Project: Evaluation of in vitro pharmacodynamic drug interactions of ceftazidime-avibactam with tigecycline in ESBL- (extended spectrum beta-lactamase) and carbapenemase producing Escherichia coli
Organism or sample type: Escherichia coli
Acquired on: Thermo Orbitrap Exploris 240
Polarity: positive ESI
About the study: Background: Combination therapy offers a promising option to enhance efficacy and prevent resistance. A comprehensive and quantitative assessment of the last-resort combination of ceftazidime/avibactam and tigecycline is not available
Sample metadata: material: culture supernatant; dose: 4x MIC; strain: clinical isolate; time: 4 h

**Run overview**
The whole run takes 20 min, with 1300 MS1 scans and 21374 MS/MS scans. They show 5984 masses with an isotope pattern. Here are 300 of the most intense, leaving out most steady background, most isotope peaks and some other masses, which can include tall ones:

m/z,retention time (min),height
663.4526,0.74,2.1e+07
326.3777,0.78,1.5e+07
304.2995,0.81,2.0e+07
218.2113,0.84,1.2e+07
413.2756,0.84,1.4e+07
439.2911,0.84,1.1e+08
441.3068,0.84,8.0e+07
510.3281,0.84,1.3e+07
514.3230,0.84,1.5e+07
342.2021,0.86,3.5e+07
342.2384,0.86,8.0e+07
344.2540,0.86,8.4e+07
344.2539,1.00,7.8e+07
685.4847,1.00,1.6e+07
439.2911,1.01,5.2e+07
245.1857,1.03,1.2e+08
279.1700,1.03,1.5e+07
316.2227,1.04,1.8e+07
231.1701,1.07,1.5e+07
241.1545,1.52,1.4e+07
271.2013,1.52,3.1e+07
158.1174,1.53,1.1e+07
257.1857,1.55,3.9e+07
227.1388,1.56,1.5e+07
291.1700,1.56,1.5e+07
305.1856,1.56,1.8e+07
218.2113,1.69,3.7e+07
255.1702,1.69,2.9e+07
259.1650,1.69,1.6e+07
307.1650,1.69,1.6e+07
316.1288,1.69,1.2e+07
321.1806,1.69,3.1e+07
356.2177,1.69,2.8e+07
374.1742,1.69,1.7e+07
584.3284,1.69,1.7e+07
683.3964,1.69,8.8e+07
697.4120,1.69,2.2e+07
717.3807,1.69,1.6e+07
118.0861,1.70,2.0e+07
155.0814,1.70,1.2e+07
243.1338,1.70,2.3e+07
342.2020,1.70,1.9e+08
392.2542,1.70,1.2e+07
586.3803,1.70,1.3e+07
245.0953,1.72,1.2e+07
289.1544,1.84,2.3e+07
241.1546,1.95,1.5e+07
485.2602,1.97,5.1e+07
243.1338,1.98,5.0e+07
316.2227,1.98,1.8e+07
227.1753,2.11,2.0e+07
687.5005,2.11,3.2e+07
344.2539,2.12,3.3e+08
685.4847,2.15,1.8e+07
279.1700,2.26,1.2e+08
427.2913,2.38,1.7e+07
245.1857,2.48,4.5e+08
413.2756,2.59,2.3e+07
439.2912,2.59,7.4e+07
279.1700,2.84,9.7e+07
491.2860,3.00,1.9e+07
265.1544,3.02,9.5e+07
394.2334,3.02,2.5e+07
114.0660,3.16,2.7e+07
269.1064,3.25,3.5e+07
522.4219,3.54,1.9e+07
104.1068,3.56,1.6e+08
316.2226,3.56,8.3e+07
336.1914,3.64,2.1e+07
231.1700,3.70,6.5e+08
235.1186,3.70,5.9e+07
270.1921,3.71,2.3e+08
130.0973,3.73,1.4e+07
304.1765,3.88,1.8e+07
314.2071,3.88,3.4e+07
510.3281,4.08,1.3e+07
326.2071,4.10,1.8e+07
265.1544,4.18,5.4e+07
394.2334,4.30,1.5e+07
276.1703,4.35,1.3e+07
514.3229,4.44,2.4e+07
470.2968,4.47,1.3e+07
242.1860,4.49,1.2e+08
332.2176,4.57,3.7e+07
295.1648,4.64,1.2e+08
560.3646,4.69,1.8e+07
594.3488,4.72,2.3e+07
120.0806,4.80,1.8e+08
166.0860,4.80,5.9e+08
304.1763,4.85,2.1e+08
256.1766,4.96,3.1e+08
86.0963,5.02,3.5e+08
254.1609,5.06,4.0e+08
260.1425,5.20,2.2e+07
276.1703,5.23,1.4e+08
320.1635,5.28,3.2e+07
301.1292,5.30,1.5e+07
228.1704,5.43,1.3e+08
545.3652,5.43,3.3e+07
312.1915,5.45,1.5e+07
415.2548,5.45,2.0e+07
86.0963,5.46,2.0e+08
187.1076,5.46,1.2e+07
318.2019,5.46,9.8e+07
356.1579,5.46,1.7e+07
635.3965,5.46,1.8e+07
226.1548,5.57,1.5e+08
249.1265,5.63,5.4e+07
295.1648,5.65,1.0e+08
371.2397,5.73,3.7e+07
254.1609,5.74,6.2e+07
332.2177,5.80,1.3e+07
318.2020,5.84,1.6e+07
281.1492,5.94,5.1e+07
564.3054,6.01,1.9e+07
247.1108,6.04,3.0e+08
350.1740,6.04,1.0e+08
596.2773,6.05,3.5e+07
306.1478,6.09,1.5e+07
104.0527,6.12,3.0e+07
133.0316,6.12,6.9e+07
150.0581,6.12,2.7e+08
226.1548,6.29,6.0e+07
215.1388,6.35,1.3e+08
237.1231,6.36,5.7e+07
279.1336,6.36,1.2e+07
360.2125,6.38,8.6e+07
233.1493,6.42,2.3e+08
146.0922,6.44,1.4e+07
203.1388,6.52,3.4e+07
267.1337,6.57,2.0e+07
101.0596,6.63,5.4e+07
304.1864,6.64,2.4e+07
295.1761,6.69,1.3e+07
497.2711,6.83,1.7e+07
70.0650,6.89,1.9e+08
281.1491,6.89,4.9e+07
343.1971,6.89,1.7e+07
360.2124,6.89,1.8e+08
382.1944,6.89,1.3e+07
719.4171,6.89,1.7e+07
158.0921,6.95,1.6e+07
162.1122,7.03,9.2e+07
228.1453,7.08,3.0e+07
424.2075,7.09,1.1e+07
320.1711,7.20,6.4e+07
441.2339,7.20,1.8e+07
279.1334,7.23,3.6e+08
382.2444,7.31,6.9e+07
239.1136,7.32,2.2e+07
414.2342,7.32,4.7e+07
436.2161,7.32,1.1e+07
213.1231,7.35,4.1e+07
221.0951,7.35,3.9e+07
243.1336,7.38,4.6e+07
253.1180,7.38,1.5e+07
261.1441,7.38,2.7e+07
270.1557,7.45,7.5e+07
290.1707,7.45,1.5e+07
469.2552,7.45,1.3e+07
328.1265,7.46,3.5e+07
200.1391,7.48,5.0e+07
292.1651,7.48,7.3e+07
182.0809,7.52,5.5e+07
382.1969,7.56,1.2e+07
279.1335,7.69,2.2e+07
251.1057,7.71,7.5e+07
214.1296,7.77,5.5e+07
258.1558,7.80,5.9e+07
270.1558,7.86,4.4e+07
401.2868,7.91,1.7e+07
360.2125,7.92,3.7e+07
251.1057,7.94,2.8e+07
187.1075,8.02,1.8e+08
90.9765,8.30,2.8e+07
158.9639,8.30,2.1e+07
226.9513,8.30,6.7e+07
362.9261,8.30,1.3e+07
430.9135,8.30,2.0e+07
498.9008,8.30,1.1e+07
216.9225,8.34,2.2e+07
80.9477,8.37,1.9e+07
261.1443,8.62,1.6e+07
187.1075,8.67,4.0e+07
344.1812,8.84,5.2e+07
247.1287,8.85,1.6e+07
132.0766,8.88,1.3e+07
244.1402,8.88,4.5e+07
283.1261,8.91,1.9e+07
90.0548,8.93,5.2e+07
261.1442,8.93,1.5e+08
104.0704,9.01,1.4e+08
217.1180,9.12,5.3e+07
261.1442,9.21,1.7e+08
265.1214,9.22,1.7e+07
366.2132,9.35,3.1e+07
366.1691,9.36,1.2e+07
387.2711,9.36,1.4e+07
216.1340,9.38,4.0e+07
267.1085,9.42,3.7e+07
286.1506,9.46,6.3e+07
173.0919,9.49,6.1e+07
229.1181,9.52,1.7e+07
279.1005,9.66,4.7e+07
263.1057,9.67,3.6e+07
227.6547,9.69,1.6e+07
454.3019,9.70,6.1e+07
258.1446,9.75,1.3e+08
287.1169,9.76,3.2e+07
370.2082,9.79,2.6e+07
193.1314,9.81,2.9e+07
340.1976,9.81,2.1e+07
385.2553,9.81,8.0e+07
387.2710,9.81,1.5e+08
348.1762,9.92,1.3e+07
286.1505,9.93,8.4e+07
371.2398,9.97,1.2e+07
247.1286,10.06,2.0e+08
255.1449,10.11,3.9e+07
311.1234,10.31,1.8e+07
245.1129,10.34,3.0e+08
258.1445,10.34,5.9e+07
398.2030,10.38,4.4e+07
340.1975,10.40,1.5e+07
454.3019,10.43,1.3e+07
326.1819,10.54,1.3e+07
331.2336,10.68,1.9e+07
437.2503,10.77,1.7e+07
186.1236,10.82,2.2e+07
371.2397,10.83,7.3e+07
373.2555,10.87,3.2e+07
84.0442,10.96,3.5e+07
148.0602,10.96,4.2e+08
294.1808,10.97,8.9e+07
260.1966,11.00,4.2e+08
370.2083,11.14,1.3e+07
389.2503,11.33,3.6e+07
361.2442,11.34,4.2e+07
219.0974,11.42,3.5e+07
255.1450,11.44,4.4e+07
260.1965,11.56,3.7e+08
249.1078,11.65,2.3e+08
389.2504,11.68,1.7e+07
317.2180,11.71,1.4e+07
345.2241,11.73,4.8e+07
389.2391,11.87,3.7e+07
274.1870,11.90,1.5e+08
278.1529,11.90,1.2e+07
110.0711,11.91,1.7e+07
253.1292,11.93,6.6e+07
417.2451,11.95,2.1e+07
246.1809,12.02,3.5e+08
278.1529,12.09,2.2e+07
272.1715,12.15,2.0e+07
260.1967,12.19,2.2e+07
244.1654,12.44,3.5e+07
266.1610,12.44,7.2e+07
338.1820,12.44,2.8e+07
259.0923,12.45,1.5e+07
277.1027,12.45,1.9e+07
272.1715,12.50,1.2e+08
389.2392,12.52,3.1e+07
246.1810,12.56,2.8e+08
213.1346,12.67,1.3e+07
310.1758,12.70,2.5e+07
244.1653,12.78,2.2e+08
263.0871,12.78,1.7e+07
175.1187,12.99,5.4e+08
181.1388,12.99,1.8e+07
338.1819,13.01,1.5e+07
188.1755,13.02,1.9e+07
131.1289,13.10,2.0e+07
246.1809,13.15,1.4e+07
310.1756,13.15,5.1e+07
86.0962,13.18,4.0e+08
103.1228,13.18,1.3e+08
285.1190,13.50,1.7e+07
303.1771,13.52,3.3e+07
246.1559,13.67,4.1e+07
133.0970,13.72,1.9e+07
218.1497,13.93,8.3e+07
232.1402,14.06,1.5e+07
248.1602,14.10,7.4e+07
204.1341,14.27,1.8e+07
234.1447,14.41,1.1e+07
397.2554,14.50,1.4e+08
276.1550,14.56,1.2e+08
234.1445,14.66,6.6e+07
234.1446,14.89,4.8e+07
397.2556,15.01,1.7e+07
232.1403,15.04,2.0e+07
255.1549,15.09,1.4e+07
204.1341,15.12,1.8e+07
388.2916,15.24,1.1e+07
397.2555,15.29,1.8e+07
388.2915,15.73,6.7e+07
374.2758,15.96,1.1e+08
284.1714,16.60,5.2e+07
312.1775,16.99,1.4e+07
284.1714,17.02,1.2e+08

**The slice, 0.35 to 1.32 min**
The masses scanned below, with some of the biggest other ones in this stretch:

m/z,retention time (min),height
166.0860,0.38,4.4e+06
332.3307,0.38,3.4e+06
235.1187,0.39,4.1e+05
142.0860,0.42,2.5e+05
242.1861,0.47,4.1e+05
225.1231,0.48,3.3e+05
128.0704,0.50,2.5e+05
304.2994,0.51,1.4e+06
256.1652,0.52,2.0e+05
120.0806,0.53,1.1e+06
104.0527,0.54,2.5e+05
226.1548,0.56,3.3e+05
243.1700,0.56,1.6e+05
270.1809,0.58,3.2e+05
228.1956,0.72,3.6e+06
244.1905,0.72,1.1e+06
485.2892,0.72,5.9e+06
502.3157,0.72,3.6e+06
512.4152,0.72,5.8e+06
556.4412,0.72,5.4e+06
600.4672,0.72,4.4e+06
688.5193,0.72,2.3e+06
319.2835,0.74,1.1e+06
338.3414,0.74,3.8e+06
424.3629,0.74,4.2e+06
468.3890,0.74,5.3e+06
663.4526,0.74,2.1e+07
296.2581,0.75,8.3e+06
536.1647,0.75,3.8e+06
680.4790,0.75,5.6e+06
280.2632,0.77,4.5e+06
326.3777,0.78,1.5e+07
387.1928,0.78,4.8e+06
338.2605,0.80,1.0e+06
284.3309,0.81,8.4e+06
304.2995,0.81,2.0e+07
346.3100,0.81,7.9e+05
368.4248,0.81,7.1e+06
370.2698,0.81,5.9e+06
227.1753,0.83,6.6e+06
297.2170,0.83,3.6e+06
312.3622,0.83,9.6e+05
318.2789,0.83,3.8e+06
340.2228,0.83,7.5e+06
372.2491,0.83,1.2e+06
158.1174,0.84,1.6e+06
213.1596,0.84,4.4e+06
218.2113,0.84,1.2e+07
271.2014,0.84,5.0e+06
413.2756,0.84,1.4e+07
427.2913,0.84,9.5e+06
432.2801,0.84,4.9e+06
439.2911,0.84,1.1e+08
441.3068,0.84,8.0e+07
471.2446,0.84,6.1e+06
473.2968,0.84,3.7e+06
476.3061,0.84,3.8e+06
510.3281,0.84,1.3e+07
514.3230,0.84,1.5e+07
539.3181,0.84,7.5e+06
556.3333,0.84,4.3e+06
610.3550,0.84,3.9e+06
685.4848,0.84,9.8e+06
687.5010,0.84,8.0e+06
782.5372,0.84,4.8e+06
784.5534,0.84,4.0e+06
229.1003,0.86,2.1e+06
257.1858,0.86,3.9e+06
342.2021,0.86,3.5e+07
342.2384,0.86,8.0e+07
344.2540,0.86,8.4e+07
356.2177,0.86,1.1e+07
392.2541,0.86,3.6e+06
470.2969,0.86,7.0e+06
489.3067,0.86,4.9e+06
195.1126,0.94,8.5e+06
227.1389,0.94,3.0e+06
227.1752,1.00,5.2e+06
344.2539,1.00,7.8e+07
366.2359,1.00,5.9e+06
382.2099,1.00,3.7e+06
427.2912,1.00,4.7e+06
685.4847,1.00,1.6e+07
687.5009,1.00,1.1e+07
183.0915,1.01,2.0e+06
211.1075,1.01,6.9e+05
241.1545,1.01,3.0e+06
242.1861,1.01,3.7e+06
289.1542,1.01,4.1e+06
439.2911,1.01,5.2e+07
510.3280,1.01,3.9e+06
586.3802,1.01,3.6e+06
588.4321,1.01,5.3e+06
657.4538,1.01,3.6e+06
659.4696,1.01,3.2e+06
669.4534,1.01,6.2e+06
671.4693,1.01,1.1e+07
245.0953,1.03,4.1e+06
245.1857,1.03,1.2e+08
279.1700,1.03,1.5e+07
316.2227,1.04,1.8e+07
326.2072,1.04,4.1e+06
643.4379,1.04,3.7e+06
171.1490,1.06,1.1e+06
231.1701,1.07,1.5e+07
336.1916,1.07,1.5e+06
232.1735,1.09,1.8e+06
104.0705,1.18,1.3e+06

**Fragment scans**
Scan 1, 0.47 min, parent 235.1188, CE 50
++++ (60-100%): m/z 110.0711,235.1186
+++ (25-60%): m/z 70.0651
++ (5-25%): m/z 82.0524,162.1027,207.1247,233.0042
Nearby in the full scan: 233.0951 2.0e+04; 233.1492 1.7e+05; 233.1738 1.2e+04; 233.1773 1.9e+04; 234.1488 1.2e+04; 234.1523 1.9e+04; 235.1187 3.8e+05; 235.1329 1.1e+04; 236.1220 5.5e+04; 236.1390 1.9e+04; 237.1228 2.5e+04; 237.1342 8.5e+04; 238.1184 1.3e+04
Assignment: Assigned product ions: 207.1247 C10H15N4O+, 162.1027 C9H12N3+, 110.0711 C5H8N3+, 70.0651 C4H8N+. Cyclo(his-pro), C11H14N4O2, [M+H]+, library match (level 2). SMILES O=C1NC(Cc2cnc[nH]2)C(=O)N2CCCC12

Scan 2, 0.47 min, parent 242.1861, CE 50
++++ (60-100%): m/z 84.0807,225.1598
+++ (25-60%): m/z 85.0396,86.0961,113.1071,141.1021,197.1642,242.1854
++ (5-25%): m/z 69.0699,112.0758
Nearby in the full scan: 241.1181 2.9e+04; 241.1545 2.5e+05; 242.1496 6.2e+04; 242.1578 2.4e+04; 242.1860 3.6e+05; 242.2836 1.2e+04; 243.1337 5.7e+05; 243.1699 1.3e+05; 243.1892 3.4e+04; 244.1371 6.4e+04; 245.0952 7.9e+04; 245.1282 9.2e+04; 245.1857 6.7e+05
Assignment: Assigned product ions: 225.1598 C12H21N2O2+, 141.1021 C7H13N2O+, 86.0961 C5H12N+, 84.0807 C5H10N+. C12H24N3O2+; most likely C12H23N3O2 as [M+H]+. No structure assigned.
Structure candidates for C12H23N3O2 [M+H]+, most likely first:
  3-(4-aminobutyl)-6-(2-methylpropyl)piperazine-2,5-dione, CC(C)CC1NC(=O)C(CCCCN)NC1=O, p=0.34
  3-(4-aminobutyl)-6-[(2S)-butan-2-yl]piperazine-2,5-dione, CCC(C)C1NC(=O)C(CCCCN)NC1=O (in silico), p=0.12
  something else, p=0.54

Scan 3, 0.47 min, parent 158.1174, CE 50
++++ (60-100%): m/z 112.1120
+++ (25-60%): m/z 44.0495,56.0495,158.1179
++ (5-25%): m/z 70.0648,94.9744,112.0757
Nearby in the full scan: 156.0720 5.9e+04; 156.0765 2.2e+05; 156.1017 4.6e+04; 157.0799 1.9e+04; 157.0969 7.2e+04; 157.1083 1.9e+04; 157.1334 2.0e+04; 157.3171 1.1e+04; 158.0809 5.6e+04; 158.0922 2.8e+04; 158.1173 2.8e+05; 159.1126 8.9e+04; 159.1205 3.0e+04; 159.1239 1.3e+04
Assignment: Peaks explained: 112.1120 C7H14N+, 56.0495 C3H6N+, 44.0495 C2H6N+. C8H16NO2+; most likely C8H15NO2 as [M+H]+. No structure assigned.
Structure candidates for C8H15NO2 [M+H]+, most likely first:
  2-(ethenylamino)-4-methylpentanoic acid, C=CNC(CC(C)C)C(=O)O, p=0.15
  2-methyl-4-(2-methylpropyl)-1,3-oxazolidin-5-one, CC(C)CC1NC(C)OC1=O, p=0.09
  2-(pentylideneamino)propanoic acid, CCCCC=NC(C)C(=O)O, p=0.06
  C=CNC(C(=O)O)C(C)CC (in silico), p=0.05
  something else, p=0.65

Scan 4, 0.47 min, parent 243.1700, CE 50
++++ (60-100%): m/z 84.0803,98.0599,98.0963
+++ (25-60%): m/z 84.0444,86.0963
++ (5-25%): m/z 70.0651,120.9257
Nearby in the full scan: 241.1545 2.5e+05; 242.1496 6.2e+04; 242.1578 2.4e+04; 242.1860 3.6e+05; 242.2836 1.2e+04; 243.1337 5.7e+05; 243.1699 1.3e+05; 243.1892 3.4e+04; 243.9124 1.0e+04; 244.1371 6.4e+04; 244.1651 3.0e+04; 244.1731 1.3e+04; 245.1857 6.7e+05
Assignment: Fragments: 98.0963 C6H12N+, 98.0599 C5H8NO+, 86.0963 C5H12N+, 84.0803 C5H10N+, 84.0444 C4H6NO+, 70.0651 C4H8N+. The ion is C12H23N2O3+.

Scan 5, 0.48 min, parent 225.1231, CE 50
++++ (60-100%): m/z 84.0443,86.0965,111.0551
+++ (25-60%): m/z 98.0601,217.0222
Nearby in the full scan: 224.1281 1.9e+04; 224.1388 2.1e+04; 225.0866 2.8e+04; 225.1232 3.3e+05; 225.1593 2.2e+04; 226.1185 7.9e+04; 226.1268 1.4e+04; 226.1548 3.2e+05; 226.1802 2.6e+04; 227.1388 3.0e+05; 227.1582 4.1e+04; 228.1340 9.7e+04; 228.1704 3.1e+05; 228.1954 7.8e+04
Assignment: Fragments: 86.0965 C5H12N+, 84.0443 C4H6NO+. The ion is C11H17N2O3+.

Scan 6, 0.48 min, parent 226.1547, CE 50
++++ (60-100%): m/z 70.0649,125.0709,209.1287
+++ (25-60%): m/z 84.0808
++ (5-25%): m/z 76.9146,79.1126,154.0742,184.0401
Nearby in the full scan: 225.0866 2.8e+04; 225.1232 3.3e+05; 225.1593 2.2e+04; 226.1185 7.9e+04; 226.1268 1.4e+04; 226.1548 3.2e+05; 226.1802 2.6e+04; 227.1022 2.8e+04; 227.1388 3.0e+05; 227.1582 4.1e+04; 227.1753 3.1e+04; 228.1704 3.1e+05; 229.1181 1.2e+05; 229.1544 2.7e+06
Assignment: Fragments: 209.1287 C11H17N2O2+, 125.0709 C6H9N2O+, 84.0808 C5H10N+, 70.0649 C4H8N+. C11H20N3O2+; most likely C11H19N3O2 as [M+H]+. No structure assigned. Likely class: Carboxylic acids and derivatives.

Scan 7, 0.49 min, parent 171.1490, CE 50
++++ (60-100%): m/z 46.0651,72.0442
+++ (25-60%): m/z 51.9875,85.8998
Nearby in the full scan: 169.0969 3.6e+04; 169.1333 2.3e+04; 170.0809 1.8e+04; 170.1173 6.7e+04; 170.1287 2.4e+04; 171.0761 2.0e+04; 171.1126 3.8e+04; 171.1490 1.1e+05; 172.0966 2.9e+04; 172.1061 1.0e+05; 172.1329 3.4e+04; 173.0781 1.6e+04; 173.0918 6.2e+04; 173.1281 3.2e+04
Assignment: Fragment formulas: 72.0442 C3H6NO+, 46.0651 C2H8N+. C9H19N2O+; most likely C9H18N2O as [M+H]+. No structure assigned.

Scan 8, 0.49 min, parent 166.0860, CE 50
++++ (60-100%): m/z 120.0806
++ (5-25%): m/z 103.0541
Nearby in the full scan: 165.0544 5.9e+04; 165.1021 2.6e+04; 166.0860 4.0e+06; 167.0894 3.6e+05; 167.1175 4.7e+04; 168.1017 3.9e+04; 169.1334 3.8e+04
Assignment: Neutral losses: CH2O2 (formic acid (or H2O + CO)) to 120.0806. Characteristic ions: 120.0806 phenylalanine immonium. Level 2: Phenylalanine | C9H11NO2 | [M+H]+ | C(N)(Cc1ccccc1)C(=O)O

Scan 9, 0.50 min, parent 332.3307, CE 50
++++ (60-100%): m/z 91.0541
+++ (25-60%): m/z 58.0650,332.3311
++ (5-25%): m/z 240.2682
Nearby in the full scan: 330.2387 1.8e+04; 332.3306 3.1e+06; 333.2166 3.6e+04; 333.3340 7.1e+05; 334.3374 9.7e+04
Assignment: Fragments: 240.2682 C16H34N+, 91.0541 C7H7+, 58.0650 C3H8N+. Benzyl-dimethyl-tetradecylammonium, CCCCCCCCCCCCCC[N+](C)(C)Cc1ccccc1 or a close isomer (C23H42N, [M]+). Likely class: Benzene and substituted derivatives.

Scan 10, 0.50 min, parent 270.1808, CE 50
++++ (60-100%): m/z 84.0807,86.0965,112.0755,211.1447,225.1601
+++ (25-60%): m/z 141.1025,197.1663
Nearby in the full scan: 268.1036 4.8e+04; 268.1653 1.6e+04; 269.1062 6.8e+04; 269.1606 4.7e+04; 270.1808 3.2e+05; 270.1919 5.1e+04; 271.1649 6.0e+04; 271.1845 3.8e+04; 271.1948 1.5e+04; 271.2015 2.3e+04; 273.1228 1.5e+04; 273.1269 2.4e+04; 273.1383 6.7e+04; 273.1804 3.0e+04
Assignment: Peaks explained: 225.1601 C12H21N2O2+, 112.0755 C6H10NO+, 84.0807 C5H10N+. The ion is C13H24N3O3+.

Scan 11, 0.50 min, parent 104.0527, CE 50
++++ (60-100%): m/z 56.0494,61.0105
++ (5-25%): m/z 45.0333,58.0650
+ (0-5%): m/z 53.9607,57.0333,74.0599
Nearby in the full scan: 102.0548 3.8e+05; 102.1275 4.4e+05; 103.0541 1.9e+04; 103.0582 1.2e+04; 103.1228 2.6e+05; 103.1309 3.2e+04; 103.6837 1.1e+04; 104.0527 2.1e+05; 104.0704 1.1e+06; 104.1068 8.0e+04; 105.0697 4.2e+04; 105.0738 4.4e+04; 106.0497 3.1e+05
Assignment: Fragments: 61.0105 C2H5S+, 58.0650 C3H8N+, 56.0494 C3H6N+. C4H10NS+; most likely C4H9NS as [M+H]+. No structure assigned.
Structure candidates for C4H9NS [M+H]+, most likely first:
  CSCCC=N (in silico), p=0.17
  1-(methylsulfanylmethyl)aziridine, CSCN1CC1, p=0.10
  N-(methylsulfanylmethyl)ethenamine, C=CNCSC, p=0.05
  something else, p=0.68

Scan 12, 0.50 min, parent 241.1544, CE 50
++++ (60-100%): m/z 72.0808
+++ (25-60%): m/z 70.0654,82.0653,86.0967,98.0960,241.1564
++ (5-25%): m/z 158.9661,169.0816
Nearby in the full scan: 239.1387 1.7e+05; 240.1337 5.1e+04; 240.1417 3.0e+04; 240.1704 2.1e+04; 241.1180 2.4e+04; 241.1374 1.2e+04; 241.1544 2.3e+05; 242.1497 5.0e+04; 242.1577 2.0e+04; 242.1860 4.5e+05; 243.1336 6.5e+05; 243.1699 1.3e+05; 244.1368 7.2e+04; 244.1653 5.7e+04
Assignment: Fragments: 82.0653 C5H8N+, 72.0808 C4H10N+. The ion is C12H21N2O3+.

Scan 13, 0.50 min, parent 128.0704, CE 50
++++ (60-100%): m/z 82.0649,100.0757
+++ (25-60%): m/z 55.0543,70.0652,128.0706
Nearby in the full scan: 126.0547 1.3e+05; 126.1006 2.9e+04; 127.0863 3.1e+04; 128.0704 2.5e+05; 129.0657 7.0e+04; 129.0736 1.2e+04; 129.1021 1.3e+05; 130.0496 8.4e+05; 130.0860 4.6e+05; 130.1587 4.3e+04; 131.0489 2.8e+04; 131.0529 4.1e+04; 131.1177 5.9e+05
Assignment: Fragments: 100.0757 C5H10NO+, 82.0649 C5H8N+, 70.0652 C4H8N+, 55.0543 C4H7+. The ion is C6H10NO2+.
Structure candidates for C6H9NO2 [M+H]+, most likely first:
  5,6,7,7a-tetrahydro-3H-pyrrolo[1,2-c][1,3]oxazol-1-one, O=C1OCN2CCCC12, p=0.21
  something else, p=0.79

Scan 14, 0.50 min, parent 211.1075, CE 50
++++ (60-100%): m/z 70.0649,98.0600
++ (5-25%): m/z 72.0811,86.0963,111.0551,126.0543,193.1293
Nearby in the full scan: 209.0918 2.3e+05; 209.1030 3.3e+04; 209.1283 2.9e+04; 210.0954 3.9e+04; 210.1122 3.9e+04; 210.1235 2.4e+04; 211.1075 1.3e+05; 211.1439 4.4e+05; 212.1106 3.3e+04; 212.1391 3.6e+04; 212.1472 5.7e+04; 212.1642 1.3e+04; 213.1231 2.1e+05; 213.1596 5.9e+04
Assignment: Fragment formulas: 126.0543 C6H8NO2+, 111.0551 C5H7N2O+, 98.0600 C5H8NO+, 86.0963 C5H12N+, 72.0811 C4H10N+, 70.0649 C4H8N+. The ion is C10H15N2O3+.
Structure candidates for C10H14N2O3 [M+H]+, most likely first:
  Cyclic-Pro-hyp, O=C1C2CC(O)CN2C(=O)C2CCCN12, p=0.10
  something else, p=0.90

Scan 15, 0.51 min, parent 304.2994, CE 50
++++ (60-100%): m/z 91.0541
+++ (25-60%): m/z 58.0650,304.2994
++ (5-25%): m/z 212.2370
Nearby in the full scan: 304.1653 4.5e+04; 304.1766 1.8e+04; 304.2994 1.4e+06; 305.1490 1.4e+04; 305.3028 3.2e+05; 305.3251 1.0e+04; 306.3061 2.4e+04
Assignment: Assigned ions: 91.0541 C7H7+, 58.0650 C3H8N+. The ion is C21H38N+. Likely class: Benzene and substituted derivatives.

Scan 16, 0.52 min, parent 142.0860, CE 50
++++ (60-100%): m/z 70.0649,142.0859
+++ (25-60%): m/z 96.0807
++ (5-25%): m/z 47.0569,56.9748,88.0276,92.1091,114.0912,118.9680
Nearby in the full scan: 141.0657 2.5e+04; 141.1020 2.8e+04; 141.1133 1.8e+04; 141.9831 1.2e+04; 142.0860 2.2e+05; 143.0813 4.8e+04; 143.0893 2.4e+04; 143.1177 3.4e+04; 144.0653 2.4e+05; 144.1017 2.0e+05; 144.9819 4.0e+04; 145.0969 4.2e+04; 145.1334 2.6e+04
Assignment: The ion is C7H12NO2+.
Structure candidates for C7H11NO2 [M+H]+, most likely first:
  CC1OC(=O)C2CCCN12, p=0.14
  something else, p=0.86

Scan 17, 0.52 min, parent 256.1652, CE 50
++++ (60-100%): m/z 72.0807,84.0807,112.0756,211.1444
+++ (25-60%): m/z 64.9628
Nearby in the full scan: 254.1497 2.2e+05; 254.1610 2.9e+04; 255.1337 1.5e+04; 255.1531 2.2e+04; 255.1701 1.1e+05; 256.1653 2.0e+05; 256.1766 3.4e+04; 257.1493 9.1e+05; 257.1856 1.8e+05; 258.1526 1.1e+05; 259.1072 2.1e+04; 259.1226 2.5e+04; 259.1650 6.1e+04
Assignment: Peaks explained: 211.1444 C11H19N2O2+, 112.0756 C6H10NO+, 84.0807 C5H10N+, 72.0807 C4H10N+. Best ion formula, uncertain: C12H22N3O3+.

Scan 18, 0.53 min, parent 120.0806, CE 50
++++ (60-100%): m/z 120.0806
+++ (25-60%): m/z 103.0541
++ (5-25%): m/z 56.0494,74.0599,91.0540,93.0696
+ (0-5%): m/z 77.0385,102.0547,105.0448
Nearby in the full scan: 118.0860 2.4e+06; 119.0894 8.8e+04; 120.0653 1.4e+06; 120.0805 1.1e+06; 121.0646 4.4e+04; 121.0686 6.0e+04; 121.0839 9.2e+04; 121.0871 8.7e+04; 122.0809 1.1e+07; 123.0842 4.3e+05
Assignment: Assigned ions: 103.0541 C8H7+, 56.0494 C3H6N+. The ion is C8H10N+. Possibly formed in the source.

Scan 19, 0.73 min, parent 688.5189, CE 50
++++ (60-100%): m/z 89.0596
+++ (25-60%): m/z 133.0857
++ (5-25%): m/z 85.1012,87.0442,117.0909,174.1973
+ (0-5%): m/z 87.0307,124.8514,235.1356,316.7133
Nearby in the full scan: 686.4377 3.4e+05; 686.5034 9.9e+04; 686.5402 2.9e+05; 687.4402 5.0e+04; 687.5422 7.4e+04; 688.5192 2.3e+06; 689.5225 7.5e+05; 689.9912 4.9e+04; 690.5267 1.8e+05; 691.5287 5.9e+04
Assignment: Assigned product ions: 133.0857 C6H13O3+, 117.0909 C6H13O2+, 89.0596 C4H9O2+, 87.0442 C4H7O2+, 85.1012 C6H13+. C34H74NO12+; most likely C34H70O12 as [M+NH4]+. No structure assigned.
Structure candidates for C34H70O12 [M+NH4]+, most likely first:
  CCCCCCCCCCCCOCCOCCOCCOCCOCCOCCOCCOCCOCCOCCOCCO, p=0.46
  CCCCCCCCCCOCC(C)OCC(C)OCCOCCOCCOCCOCCOCCOCCOCCOCCO (in silico), p=0.06
  something else, p=0.48

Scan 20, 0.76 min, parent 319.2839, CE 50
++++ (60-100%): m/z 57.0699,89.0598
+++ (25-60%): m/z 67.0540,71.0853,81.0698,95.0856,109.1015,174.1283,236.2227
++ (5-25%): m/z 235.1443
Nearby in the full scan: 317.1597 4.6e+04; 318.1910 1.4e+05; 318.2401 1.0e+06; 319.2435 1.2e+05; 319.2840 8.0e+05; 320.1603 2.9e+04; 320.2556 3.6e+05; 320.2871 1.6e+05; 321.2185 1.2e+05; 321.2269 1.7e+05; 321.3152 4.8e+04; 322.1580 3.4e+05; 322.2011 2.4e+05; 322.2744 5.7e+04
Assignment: Peaks explained: 109.1015 C8H13+, 95.0856 C7H11+, 81.0698 C6H9+, 71.0853 C5H11+, 67.0540 C5H7+, 57.0699 C4H9+. C18H39O4+; most likely C18H38O4 as [M+H]+. No structure assigned.

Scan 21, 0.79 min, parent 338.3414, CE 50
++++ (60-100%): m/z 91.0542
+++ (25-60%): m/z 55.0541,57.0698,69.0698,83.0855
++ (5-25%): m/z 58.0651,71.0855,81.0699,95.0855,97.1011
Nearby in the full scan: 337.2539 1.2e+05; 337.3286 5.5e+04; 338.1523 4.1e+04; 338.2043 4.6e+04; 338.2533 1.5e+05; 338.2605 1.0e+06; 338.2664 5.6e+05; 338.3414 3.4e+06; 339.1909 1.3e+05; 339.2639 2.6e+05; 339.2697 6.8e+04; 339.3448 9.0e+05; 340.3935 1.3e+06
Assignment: Assigned product ions: 91.0542 C7H7+, 69.0698 C5H9+, 57.0698 C4H9+, 55.0541 C4H7+. A weak lead: FA 22:1 amide, C22H43NO, [M+H]+.

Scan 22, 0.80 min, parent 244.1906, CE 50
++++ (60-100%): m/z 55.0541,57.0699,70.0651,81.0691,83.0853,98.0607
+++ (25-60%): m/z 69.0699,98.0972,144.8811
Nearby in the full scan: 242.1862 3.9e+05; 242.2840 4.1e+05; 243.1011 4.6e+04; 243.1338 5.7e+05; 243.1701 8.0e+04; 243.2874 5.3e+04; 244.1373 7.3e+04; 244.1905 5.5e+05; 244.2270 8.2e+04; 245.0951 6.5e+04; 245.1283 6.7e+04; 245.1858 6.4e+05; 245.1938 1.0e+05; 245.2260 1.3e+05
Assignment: Assigned product ions: 83.0853 C6H11+, 70.0651 C4H8N+, 55.0541 C4H7+. The ion is C13H26NO3+.

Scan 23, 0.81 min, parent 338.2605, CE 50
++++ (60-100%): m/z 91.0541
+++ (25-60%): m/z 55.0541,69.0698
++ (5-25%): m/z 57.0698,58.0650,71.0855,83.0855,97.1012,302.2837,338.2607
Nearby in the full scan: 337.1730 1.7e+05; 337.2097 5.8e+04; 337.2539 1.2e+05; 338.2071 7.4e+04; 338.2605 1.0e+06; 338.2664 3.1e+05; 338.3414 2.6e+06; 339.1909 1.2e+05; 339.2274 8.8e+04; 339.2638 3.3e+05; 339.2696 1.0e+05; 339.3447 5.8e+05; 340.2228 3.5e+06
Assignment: Best ion formula, uncertain: C21H37ClN+. This spectrum alone may not be enough to confirm it. The spectrum may be mixed.

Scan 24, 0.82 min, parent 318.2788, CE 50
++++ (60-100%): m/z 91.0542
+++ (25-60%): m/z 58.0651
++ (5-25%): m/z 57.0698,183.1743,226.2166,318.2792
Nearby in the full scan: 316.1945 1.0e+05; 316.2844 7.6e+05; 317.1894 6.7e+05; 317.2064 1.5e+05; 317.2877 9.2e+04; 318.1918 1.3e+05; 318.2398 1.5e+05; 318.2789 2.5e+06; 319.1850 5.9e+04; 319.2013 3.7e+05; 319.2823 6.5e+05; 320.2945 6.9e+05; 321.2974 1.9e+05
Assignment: Assigned product ions: 226.2166 C14H28NO+, 183.1743 C12H23O+, 91.0542 C7H7+, 58.0651 C3H8N+. The ion is C21H36NO+.

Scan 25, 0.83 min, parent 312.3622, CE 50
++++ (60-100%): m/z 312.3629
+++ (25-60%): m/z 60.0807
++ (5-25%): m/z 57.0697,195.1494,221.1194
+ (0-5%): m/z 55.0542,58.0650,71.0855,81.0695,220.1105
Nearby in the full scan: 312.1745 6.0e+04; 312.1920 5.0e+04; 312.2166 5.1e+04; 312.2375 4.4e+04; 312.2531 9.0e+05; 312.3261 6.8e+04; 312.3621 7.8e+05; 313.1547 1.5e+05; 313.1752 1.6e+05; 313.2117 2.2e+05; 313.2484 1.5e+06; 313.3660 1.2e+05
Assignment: [M]+ of C21H46N; probably trimethyl(octadecyl)azanium, CCCCCCCCCCCCCCCCCC[N+](C)(C)C or a near isomer. The spectrum may be mixed.

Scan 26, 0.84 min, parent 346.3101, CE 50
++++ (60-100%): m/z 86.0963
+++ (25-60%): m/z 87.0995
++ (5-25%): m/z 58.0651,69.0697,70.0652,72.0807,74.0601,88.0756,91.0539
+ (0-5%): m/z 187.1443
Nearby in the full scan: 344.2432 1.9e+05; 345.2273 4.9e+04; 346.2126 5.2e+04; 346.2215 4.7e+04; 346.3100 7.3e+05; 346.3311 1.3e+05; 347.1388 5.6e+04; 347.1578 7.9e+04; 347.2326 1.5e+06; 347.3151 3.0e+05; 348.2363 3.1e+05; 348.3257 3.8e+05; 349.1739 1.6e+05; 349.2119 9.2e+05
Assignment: Peaks explained: 91.0539 C7H7+, 86.0963 C5H12N+, 72.0807 C4H10N+. Best ion formula, uncertain: C23H40NO+.

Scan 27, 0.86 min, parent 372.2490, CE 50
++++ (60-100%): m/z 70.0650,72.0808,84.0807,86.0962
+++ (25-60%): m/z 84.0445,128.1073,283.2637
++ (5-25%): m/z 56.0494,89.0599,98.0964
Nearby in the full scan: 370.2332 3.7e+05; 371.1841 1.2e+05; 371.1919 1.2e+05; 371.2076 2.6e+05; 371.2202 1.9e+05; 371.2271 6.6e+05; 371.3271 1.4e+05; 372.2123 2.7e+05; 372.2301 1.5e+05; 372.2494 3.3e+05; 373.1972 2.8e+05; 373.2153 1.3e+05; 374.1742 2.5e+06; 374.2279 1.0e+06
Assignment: The ion is C18H34N3O5+. This ion alone may not settle the call.

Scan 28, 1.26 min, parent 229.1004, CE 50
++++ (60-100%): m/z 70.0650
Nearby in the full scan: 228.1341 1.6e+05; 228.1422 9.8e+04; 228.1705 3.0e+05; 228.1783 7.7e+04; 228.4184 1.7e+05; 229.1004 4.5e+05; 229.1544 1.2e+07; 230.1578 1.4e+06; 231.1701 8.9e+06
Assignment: Best ion formula, uncertain: C10H17N2O2S+. This spectrum alone may not be enough to confirm it. The spectrum may be mixed.
Structure candidates for C10H16N2O2S [M+H]+, most likely first:
  cyclo(methionylpropyl), CSCCC1NC(=O)C2CCCN2C1=O, p=0.35
  something else, p=0.65

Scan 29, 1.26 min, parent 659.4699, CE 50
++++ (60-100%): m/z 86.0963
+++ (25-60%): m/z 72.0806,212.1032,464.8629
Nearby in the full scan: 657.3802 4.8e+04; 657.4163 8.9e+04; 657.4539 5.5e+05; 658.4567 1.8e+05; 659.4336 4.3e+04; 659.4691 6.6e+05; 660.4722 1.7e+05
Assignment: Best ion formula, uncertain: C32H63N6O8+. This scan alone may not settle the call.
Structure candidates for C16H31N3O4 [2M+H]+, most likely first:
  Val-Leu-Val, CC(C)CC(NC(=O)C(N)C(C)C)C(=O)NC(C(=O)O)C(C)C, p=0.13
  Val-Val-Ile, CCC(C)C(NC(=O)C(NC(=O)C(N)C(C)C)C(C)C)C(=O)O, p=0.06
  Val-Ile-Val, CCC(C)C(NC(=O)C(N)C(C)C)C(=O)NC(C(=O)O)C(C)C, p=0.03
  Val-Val-Leu, CC(C)CC(NC(=O)C(NC(=O)C(N)C(C)C)C(C)C)C(=O)O, p=0.03
  something else, p=0.75

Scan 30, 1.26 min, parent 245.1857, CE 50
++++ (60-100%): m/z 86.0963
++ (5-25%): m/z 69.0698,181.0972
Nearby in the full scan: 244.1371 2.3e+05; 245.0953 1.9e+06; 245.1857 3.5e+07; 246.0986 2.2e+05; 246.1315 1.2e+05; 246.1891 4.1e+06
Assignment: Assigned product ions: 86.0963 C5H12N+, 69.0698 C5H9+. [M+H]+ of C12H24N2O3; a weak lead is H-Leu-Ile-OH, CCC(C)C(NC(=O)C(N)CC(C)C)C(=O)O or something close to it.

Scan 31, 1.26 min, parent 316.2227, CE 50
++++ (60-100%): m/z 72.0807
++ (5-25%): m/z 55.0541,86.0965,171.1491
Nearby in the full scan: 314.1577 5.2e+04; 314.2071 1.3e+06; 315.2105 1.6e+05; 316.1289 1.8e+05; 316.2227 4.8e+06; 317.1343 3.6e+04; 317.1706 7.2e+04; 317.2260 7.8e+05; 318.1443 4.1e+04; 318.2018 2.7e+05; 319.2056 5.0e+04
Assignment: Fragments: 171.1491 C9H19N2O+, 72.0807 C4H10N+. [M+H]+ of C15H29N3O4; probably CC(C)C(N)C(=O)NC(C(=O)NC(C(=O)O)C(C)C)C(C)C or a near isomer.

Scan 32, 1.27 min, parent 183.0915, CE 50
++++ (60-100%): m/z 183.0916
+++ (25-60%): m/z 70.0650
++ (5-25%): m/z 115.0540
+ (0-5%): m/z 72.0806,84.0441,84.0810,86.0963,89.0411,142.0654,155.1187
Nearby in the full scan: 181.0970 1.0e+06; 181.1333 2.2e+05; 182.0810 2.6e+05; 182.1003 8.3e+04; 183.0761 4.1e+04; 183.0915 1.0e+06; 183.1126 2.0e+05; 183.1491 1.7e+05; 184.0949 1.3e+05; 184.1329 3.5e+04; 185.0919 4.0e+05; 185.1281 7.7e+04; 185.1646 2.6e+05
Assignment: The ion is C12H11N2+.

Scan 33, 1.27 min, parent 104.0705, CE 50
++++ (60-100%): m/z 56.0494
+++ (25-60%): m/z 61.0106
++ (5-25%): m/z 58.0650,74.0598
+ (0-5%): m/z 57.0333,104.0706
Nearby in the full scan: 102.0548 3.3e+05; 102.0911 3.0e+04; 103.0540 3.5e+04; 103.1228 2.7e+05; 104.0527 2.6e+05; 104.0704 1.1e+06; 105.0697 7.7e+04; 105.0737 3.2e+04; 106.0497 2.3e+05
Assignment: Peaks explained: 74.0598 C3H8NO+, 58.0650 C3H8N+, 57.0333 C3H5O+, 56.0494 C3H6N+. C4H10NO2+; most likely C4H9NO2 as [M+H]+. No structure assigned.
Structure candidates for C4H9NO2 [M+H]+, most likely first:
  (3-aminooxetan-3-yl)methanol, NC1(CO)COC1, p=0.11
  something else, p=0.89

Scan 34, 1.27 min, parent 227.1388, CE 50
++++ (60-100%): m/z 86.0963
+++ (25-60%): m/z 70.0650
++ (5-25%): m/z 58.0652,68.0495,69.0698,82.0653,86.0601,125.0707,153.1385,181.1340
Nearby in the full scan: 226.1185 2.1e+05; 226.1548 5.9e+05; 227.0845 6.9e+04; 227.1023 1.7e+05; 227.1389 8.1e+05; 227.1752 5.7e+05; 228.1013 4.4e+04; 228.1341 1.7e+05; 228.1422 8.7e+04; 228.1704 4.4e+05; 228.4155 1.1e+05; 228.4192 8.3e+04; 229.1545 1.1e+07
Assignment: Peaks explained: 86.0963 C5H12N+, 70.0650 C4H8N+, 68.0495 C4H6N+. C11H19N2O3+; most likely C11H18N2O3 as [M+H]+. No structure assigned. Likely class: Carboxylic acids and derivatives. The spectrum may be mixed.
Structure candidates for C11H18N2O3 [M+H]+, most likely first:
  CCC(C)C1NC(=O)C2C(O)CCN2C1=O, p=0.08
  CCC(C)C1NC(=O)C2CCC(O)N2C1=O, p=0.05
  cyclo(2-Hydroxy-Pro-Leu), CC(C)CC1NC(=O)C2(O)CCCN2C1=O, p=0.04
  Staphyloamide A, CCC(C)C1NC(=O)C2(O)CCCN2C1=O, p=0.04
  CC(C)CC1NC(=O)C2C(O)CCN2C1=O, p=0.03
  something else, p=0.76

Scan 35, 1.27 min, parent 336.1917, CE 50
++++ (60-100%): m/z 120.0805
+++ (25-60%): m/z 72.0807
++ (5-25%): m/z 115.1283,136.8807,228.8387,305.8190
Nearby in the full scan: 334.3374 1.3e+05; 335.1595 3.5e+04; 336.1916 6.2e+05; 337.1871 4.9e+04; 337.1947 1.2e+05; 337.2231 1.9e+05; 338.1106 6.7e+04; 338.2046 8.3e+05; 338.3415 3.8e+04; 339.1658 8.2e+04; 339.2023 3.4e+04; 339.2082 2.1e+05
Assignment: Assigned ions: 120.0805 C8H10N+, 72.0807 C4H10N+. Best ion formula, uncertain: C17H26N3O4+.
Structure candidates for C17H25N3O4 [M+H]+, most likely first:
  Phe-Ala-Val, CC(NC(=O)C(N)Cc1ccccc1)C(=O)NC(C(=O)O)C(C)C, p=0.07
  Phe-Val-Ala, CC(NC(=O)C(NC(=O)C(N)Cc1ccccc1)C(C)C)C(=O)O, p=0.06
  CCCC(N)C(=O)NC(Cc1ccccc1)C(=O)NCC(=O)OC (in silico), p=0.05
  Val-Ala-Phe, CC(NC(=O)C(N)C(C)C)C(=O)NC(Cc1ccccc1)C(=O)O, p=0.04
  Val-Phe-Ala, CC(NC(=O)C(Cc1ccccc1)NC(=O)C(N)C(C)C)C(=O)O, p=0.04
  something else, p=0.74

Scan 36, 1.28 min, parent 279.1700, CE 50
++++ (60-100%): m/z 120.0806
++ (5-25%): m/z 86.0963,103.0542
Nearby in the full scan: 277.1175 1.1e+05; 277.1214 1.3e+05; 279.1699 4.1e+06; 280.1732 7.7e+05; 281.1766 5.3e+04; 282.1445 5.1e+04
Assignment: Fragments: 120.0806 C8H10N+, 86.0963 C5H12N+. [M+H]+ of C15H22N2O3; a weak lead is H-Phe-Leu-OH, CC(C)CC(NC(=O)C(N)Cc1ccccc1)C(=O)O or something close to it.

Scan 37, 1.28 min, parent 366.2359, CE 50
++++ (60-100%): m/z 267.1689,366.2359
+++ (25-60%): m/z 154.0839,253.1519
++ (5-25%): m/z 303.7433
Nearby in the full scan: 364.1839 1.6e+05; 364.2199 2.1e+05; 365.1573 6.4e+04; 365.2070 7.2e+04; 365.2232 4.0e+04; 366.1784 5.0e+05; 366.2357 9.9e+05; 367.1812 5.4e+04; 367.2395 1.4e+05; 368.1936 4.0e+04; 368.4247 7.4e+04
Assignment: Assigned ions: 253.1519 C11H22N2NaO3+, 154.0839 C6H13NNaO2+. C17H33N3NaO4+; most likely C17H33N3O4 as [M+Na]+. No structure assigned.

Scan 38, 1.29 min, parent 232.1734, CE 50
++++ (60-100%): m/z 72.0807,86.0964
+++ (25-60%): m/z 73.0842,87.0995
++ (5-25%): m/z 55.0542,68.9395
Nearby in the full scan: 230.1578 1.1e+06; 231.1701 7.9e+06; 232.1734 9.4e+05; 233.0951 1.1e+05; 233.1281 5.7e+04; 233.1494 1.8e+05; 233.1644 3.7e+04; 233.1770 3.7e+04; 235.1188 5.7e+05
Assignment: [M+H]+ of C11H22N2O3; a weak lead is ValylIsoleucine, CCC(C)C(NC(=O)C(N)C(C)C)C(=O)O or something close to it. Likely class: Carboxylic acids and derivatives. What was isolated is the M+1 isotope of that ion.

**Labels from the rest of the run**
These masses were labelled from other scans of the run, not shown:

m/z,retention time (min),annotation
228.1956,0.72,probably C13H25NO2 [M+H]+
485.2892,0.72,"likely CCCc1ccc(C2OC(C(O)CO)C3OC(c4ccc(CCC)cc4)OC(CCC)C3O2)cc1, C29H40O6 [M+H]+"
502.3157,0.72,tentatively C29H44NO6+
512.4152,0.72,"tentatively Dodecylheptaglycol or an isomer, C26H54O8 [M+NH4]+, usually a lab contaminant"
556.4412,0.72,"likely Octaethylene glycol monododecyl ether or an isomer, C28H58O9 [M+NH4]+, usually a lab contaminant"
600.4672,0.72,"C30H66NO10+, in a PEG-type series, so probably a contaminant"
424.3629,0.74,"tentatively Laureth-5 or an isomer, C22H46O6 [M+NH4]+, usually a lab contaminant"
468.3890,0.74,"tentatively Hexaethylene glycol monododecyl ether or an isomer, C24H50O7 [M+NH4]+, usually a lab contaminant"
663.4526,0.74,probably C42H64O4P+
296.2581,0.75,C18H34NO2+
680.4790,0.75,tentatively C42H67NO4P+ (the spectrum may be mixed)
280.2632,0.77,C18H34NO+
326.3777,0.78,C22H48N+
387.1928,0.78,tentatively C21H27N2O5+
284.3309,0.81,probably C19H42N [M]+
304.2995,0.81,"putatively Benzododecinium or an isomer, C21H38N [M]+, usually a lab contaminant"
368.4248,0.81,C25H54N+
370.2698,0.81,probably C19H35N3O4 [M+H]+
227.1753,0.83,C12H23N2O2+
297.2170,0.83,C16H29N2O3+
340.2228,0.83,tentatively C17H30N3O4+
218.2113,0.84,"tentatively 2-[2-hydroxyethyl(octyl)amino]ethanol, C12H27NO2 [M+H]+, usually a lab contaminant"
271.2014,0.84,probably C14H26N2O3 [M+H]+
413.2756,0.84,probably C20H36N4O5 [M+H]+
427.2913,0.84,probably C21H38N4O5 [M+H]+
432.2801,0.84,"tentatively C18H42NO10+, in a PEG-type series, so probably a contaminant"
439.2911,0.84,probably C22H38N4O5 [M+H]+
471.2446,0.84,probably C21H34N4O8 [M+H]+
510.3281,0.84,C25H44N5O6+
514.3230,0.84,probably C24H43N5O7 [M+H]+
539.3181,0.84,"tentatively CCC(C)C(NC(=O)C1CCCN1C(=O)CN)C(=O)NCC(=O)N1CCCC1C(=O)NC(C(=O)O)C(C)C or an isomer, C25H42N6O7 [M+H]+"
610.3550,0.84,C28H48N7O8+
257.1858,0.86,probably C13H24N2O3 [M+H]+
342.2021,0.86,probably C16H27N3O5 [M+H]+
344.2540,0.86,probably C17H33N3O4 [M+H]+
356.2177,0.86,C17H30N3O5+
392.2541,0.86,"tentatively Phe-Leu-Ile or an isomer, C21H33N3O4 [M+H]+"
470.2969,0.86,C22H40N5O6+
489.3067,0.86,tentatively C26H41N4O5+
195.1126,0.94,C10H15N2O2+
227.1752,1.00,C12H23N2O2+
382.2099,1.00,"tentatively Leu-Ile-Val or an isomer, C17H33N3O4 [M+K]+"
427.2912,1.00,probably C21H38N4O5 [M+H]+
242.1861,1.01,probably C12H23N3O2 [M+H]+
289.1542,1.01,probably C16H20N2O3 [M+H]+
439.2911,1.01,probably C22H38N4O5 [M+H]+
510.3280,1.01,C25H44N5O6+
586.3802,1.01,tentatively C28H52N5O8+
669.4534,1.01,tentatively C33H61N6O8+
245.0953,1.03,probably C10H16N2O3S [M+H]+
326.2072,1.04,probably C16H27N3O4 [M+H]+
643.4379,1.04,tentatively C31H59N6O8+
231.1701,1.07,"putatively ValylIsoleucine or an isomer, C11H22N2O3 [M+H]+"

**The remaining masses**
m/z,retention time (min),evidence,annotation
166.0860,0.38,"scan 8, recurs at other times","putatively Phenylalanine, C9H11NO2 [M+H]+ (perhaps background, or a peak's tail)"
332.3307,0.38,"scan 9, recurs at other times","Benzyl-dimethyl-tetradecylammonium or an isomer, C23H42N [M]+, usually a lab contaminant (perhaps background, or a peak's tail)"
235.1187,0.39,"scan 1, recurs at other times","putatively Cyclo(his-pro), C11H14N4O2 [M+H]+ (perhaps background, or a peak's tail)"
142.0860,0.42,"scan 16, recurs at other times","C7H12NO2+ (perhaps background, or a peak's tail)"
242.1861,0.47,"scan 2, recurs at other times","probably C12H23N3O2 [M+H]+ (perhaps background, or a peak's tail)"
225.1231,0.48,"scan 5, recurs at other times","C11H17N2O3+ (perhaps background, or a peak's tail)"
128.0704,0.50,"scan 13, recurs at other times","C6H10NO2+ (perhaps background, or a peak's tail)"
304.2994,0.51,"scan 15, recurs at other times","C21H38N+ (perhaps background, or a peak's tail)"
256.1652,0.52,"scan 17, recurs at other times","tentatively C12H22N3O3+ (perhaps background, or a peak's tail)"
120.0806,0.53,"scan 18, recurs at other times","C8H10N+ (perhaps background, or a peak's tail)"
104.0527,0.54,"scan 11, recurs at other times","probably C4H9NS [M+H]+ (perhaps background, or a peak's tail)"
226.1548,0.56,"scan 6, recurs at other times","probably C11H19N3O2 [M+H]+ (perhaps background, or a peak's tail)"
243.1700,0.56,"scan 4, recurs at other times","C12H23N2O3+ (perhaps background, or a peak's tail)"
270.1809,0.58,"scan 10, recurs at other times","C13H24N3O3+ (perhaps background, or a peak's tail)"
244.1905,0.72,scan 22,C13H26NO3+
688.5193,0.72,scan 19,"probably C34H70O12 [M+NH4]+, in a PEG-type series, so probably a contaminant"
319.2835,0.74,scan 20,probably C18H38O4 [M+H]+
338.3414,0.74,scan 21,"tentatively FA 22:1 amide, C22H43NO [M+H]+, usually a lab contaminant"
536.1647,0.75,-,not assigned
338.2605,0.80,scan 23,tentatively C21H37ClN+ (the spectrum may be mixed)
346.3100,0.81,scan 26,tentatively C23H40NO+
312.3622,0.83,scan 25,"likely trimethyl(octadecyl)azanium or an isomer, C21H46N [M]+ (the spectrum may be mixed), usually a lab contaminant"
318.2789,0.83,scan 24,C21H36NO+
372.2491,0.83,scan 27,probably C18H34N3O5+
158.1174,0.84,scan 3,probably C8H15NO2 [M+H]+
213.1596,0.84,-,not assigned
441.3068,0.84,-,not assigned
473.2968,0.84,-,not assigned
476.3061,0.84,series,"likely an ethoxylated polymer, one of a series 44.026 Da apart in neutral mass"
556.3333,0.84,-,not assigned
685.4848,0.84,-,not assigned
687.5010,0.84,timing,probably [2M+H]+ of the molecule that gives 344.2540 (C17H33N3O4)
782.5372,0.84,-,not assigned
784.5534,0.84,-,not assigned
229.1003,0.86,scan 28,tentatively C10H17N2O2S+ (the spectrum may be mixed)
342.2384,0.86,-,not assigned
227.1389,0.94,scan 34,probably C11H18N2O3 [M+H]+ (the spectrum may be mixed)
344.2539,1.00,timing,probably [M+H]+ of the molecule that gives 382.2099 (tentatively Leu-Ile-Val or an isomer)
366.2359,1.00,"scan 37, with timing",probably [M+Na]+ of the molecule that gives 382.2099 (tentatively Leu-Ile-Val or an isomer)
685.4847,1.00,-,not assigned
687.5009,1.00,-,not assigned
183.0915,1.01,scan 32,probably C12H11N2+
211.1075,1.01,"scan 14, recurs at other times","C10H15N2O3+ (perhaps background, or a peak's tail)"
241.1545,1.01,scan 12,C12H21N2O3+
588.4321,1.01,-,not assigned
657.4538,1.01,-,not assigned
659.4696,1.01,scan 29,tentatively C32H63N6O8+
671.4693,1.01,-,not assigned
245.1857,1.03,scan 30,"tentatively H-Leu-Ile-OH or an isomer, C12H24N2O3 [M+H]+"
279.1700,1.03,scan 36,"tentatively H-Phe-Leu-OH or an isomer, C15H22N2O3 [M+H]+"
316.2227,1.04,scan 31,"likely CC(C)C(N)C(=O)NC(C(=O)NC(C(=O)O)C(C)C)C(C)C or an isomer, C15H29N3O4 [M+H]+"
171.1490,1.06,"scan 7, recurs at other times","probably C9H18N2O [M+H]+ (perhaps background, or a peak's tail)"
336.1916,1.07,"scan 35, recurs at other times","tentatively C17H26N3O4+ (perhaps background, or a peak's tail)"
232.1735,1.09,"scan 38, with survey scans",probably an isotope peak of 231.1701
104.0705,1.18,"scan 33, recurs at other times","probably C4H9NO2 [M+H]+ (perhaps background, or a peak's tail)"

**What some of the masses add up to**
- At 0.86 min, 2 masses probably come from one molecule, C17H33N3O4: 344.2540 [M+H]+ and 687.5010 [2M+H]+.
- At 1.00 min, 3 masses probably come from one molecule, tentatively Leu-Ile-Val or an isomer (C17H33N3O4): 382.2099 [M+K]+, 344.2539 [M+H]+ and 366.2359 [M+Na]+.